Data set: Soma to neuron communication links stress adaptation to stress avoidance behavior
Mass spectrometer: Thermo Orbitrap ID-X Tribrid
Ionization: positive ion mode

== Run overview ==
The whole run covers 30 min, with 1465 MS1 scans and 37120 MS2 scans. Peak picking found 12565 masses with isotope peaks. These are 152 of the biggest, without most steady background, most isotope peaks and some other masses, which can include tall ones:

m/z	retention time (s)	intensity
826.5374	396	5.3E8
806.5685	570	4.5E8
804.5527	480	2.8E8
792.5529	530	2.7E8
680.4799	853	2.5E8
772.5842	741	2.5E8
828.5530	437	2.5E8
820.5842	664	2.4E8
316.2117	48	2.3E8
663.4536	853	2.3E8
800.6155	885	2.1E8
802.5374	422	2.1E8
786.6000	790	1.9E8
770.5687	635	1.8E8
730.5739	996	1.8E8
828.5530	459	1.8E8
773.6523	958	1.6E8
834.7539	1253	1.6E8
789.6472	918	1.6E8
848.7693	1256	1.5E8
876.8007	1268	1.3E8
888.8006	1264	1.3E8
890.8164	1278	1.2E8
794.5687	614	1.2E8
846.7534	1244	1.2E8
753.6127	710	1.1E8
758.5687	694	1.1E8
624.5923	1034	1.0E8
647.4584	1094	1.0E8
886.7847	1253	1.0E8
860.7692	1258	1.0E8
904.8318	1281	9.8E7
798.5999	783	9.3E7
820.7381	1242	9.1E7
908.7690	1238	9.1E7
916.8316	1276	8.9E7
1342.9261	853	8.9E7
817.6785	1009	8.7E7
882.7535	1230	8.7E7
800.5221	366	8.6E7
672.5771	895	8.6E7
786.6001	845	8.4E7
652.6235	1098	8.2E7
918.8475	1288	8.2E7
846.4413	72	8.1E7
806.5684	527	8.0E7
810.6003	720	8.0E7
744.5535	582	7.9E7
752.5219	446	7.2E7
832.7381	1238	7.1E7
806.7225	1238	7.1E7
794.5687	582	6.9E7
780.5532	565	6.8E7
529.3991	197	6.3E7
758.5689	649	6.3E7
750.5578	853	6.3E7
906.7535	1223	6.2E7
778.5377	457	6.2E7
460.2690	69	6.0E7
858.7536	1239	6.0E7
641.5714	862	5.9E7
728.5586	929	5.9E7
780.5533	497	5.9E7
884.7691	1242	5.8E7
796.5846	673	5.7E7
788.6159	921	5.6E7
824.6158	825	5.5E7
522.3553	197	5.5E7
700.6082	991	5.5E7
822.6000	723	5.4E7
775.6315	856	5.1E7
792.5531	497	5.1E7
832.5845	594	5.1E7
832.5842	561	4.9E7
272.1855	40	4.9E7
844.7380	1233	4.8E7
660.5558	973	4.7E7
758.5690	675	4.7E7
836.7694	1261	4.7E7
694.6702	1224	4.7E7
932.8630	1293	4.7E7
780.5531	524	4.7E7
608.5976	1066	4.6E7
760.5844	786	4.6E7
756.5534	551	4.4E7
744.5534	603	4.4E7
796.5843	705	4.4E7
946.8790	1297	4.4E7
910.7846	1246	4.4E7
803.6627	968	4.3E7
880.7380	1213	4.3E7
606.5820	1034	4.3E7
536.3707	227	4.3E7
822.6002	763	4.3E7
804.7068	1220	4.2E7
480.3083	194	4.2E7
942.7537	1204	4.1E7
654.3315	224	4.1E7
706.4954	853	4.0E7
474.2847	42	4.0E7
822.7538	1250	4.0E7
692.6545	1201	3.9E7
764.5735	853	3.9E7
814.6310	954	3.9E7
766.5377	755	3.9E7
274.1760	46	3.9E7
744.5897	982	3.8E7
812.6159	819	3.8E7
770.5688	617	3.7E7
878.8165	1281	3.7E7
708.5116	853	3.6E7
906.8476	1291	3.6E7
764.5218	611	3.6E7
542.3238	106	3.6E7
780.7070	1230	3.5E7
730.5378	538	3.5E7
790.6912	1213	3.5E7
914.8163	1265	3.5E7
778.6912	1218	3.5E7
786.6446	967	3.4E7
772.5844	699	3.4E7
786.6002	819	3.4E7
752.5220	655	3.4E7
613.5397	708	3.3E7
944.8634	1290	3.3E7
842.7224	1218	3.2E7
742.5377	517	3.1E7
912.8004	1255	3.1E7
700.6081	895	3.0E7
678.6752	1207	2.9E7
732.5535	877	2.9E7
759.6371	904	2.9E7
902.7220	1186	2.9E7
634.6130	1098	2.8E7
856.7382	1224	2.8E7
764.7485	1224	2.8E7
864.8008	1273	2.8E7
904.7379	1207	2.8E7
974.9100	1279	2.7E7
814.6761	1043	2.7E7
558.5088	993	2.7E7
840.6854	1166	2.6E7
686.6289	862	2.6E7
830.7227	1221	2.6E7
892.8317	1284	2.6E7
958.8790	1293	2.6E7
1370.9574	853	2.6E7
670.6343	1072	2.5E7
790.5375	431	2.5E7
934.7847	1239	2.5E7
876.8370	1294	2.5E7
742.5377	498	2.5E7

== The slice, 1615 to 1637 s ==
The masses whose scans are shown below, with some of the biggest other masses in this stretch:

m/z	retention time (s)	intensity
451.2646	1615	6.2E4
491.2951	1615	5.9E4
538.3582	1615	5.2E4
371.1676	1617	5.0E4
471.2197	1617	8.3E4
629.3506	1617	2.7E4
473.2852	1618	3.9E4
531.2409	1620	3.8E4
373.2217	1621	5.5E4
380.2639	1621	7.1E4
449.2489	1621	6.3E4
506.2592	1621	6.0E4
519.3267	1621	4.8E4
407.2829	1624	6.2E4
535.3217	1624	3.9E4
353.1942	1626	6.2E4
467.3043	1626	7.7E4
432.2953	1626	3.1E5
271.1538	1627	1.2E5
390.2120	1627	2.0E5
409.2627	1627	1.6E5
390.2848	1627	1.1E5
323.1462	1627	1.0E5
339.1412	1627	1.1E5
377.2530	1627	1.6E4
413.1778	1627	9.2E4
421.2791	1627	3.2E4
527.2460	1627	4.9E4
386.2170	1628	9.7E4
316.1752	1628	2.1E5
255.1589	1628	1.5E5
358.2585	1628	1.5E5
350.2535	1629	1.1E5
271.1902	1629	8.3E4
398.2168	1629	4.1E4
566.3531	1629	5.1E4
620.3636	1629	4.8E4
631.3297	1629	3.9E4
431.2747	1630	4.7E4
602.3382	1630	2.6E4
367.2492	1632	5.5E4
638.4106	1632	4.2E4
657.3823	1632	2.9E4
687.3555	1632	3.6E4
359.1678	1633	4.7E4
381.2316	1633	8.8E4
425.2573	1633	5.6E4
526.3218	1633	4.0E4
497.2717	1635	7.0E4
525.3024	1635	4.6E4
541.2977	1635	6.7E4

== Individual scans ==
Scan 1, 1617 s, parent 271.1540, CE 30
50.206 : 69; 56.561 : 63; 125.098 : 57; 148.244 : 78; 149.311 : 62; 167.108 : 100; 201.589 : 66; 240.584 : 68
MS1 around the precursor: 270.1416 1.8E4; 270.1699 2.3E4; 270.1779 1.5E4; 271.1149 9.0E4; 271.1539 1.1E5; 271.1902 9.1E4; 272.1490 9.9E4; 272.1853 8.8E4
Tentative composition C14H23O5+. Another ion of the same compound would help confirm this. Some main peaks are unassigned, so the spectrum may be mixed. The spectrum may be mixed.

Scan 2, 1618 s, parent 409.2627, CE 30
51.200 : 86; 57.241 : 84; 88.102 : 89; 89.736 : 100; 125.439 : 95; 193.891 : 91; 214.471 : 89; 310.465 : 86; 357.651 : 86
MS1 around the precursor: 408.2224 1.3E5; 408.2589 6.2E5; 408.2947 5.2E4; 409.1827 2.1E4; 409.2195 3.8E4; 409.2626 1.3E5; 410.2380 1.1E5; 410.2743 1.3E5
Tentative composition C19H38NO8+. What was isolated is the M+1 isotope of that ion.

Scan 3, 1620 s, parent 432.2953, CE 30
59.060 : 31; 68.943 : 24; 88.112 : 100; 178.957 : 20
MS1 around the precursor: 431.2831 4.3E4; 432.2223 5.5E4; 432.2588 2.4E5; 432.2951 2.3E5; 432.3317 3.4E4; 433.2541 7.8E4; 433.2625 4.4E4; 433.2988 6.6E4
Tentative composition C22H42NO7+. A better scan would help confirm this. (p = 0.71) The spectrum may be mixed.
Peak formulas, by exact mass:
88.112 = C5H14N+

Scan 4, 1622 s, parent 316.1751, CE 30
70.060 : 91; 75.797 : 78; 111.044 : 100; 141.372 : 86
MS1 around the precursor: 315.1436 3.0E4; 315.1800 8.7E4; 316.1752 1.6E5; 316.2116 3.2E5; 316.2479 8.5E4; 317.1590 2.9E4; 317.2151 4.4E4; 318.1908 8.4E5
Composition C15H26NO6+; not identified further. A better scan would help confirm this. Some main peaks are unassigned, so the spectrum may be mixed. The spectrum may be mixed.

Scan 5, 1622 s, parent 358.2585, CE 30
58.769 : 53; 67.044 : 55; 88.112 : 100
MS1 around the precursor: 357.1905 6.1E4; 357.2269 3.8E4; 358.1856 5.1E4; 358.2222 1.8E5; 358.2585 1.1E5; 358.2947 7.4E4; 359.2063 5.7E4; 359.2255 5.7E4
Tentative composition C19H36NO5+. A better scan would help confirm this. Some main peaks are unassigned, so the spectrum may be mixed. The spectrum may be mixed.

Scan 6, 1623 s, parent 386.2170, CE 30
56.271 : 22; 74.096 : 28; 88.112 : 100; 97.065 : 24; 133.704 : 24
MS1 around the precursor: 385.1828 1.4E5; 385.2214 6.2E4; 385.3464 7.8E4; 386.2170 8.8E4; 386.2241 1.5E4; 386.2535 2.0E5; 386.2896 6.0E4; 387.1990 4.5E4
Tentative composition C19H32NO7+. A better scan would help confirm this. (p = 0.86) The spectrum may be mixed.
Peak formulas, by exact mass:
74.096 = C4H12N+
88.112 = C5H14N+
97.065 = C6H9O+

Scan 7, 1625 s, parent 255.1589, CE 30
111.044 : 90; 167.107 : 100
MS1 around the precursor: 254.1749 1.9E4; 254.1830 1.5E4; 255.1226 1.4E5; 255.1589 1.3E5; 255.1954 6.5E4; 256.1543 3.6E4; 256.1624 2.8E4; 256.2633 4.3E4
Tentative composition C14H23O4+. (p = 0.89) The spectrum may be mixed.
Peak formulas, by exact mass:
111.044 = C6H7O2+
167.107 = C10H15O2+ (loss of C4H8O2)

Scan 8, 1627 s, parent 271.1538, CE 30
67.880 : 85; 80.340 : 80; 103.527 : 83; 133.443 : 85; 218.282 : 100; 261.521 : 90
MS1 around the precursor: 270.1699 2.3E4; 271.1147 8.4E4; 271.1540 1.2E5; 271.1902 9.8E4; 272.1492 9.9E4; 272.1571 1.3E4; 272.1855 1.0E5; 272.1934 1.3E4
Tentative composition C14H23O5+. Another ion of the same compound would help confirm this. Some main peaks are unassigned, so the spectrum may be mixed. The spectrum may be mixed.

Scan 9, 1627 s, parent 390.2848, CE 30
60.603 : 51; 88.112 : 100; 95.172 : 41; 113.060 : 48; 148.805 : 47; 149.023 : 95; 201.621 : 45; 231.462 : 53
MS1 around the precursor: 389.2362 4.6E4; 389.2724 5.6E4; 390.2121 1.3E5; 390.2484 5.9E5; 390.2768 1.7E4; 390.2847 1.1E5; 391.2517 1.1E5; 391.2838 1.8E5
Tentative composition C20H40NO6+. A better scan would help confirm this. (p = 0.87) The spectrum may be mixed.
Peak formulas, by exact mass:
88.112 = C5H14N+
113.060 = C6H9O2+
149.023 = C8H5O3+

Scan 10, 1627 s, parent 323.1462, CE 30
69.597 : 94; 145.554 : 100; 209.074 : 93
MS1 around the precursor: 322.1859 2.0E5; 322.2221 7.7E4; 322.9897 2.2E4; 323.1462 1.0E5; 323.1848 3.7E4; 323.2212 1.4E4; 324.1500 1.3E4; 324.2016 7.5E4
Tentative composition C15H24NaO6+. Another ion of the same compound would help confirm this. Some main peaks are unassigned, so the spectrum may be mixed.

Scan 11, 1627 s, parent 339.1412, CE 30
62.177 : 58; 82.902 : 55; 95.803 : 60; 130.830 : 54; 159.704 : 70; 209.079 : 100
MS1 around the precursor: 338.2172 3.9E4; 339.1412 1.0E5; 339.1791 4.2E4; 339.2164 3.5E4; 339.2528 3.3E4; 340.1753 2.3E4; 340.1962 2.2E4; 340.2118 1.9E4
Composition C15H24NaO7+; not identified further. Another ion of the same compound would help confirm this. Some main peaks are unassigned, so the spectrum may be mixed. The spectrum may be mixed.

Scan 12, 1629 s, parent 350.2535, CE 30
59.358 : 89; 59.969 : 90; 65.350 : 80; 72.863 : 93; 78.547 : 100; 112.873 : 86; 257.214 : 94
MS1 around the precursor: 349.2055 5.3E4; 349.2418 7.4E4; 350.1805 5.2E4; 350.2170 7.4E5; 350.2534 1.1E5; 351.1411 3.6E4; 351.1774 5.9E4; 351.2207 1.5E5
Tentative composition C17H36NO6+. A better scan would help confirm this. Some main peaks are unassigned, so the spectrum may be mixed. The spectrum may be mixed.

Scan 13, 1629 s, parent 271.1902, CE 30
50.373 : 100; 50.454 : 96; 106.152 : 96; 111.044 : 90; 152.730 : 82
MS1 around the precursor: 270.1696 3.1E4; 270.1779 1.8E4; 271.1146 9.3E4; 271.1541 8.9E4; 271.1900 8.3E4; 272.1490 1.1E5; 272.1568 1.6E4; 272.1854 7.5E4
Tentative composition C15H27O4+. A better scan would help confirm this. Some main peaks are unassigned, so the spectrum may be mixed. The spectrum may be mixed.

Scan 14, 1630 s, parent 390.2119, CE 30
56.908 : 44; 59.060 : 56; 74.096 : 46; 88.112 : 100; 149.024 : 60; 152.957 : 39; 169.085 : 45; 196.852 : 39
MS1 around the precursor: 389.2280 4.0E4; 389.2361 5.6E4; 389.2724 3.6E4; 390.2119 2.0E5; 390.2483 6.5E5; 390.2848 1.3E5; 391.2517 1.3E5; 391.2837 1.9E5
Tentative composition C18H32NO8+. A better scan would help confirm this. (p = 0.80) The spectrum may be mixed.
Peak formulas, by exact mass:
149.024 = C8H5O3+
169.085 = C9H13O3+

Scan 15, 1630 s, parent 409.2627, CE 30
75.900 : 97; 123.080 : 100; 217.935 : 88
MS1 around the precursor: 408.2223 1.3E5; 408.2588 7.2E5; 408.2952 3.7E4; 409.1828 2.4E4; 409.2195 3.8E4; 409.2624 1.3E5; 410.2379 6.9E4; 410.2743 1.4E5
Composition C19H38NO8+; not identified further. What was isolated is the M+1 isotope of that ion.

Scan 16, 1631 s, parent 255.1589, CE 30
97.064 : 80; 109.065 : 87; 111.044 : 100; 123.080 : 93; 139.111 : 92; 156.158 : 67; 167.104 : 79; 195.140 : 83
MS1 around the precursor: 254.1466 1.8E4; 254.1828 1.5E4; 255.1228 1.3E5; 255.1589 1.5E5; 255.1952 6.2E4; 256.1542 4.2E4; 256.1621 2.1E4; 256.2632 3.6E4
Tentative composition C14H23O4+. (p = 0.73) The spectrum may be mixed.
Peak formulas, by exact mass:
97.064 = C6H9O+
109.065 = C7H9O+
111.044 = C6H7O2+
123.080 = C8H11O+
139.111 = C9H15O+

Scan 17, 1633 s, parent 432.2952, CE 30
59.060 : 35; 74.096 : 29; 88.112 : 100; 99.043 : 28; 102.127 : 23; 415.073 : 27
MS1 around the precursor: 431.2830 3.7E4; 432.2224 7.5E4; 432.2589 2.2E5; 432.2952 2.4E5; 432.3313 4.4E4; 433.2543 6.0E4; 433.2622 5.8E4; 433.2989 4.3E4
Tentative composition C22H42NO7+. (p = 0.72) The spectrum may be mixed.
Peak formulas, by exact mass:
74.096 = C4H12N+
88.112 = C5H14N+
99.043 = C5H7O2+
102.127 = C6H16N+
Structure candidates for C22H38O7 [M+NH4]+, most likely first:
Ascorbyl palmitate, CCCCCCCCCCCCCCCC(=O)OCC(O)C1OC(=O)C(O)=C1O 0.14
not listed 0.86

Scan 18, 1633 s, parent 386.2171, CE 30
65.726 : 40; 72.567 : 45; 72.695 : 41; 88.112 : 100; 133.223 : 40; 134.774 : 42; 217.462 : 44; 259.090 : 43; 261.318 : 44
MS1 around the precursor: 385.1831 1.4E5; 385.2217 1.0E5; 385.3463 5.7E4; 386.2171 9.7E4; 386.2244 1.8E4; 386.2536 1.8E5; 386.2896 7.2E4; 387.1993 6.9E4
Tentative composition C19H32NO7+. Some main peaks are unassigned, so the spectrum may be mixed. The spectrum may be mixed.

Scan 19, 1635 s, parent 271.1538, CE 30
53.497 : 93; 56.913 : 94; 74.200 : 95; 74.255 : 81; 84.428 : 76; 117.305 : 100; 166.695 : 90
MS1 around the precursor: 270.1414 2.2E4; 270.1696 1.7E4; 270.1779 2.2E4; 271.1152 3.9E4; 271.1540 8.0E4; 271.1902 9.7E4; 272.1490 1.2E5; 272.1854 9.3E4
Tentative composition C14H23O5+. Another ion of the same compound would help confirm this. Some main peaks are unassigned, so the spectrum may be mixed. The spectrum may be mixed.

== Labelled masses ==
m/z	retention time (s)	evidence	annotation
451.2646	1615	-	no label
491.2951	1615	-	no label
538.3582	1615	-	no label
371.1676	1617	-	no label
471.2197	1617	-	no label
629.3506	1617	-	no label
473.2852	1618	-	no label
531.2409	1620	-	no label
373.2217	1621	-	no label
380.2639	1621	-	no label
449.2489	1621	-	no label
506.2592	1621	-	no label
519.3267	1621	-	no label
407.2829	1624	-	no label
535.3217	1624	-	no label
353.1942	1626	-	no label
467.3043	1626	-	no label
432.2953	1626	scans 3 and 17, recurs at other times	tentatively C22H42NO7+ (the spectrum may be mixed) (perhaps background, or a peak's tail)
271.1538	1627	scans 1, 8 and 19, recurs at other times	tentatively C14H23O5+ (the spectrum may be mixed) (perhaps background, or a peak's tail)
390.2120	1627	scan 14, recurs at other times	tentatively C18H32NO8+ (the spectrum may be mixed) (perhaps background, or a peak's tail)
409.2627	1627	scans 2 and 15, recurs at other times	perhaps an isotope peak of C19H38NO8+ (perhaps background, or a peak's tail)
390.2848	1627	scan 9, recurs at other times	tentatively C20H40NO6+ (the spectrum may be mixed) (perhaps background, or a peak's tail)
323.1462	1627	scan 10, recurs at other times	tentatively C15H24NaO6+ (the spectrum may be mixed) (perhaps background, or a peak's tail)
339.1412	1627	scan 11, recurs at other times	probably C15H24NaO7+ (the spectrum may be mixed) (perhaps background, or a peak's tail)
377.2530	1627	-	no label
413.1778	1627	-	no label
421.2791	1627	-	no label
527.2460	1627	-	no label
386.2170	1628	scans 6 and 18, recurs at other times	tentatively C19H32NO7+ (the spectrum may be mixed) (perhaps background, or a peak's tail)
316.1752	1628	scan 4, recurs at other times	probably C15H26NO6+ (the spectrum may be mixed) (perhaps background, or a peak's tail)
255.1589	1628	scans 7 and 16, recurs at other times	tentatively C14H23O4+ (the spectrum may be mixed) (perhaps background, or a peak's tail)
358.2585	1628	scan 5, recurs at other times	tentatively C19H36NO5+ (the spectrum may be mixed) (perhaps background, or a peak's tail)
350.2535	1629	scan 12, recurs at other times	tentatively C17H36NO6+ (the spectrum may be mixed) (perhaps background, or a peak's tail)
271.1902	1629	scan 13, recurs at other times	tentatively C15H27O4+ (the spectrum may be mixed) (perhaps background, or a peak's tail)
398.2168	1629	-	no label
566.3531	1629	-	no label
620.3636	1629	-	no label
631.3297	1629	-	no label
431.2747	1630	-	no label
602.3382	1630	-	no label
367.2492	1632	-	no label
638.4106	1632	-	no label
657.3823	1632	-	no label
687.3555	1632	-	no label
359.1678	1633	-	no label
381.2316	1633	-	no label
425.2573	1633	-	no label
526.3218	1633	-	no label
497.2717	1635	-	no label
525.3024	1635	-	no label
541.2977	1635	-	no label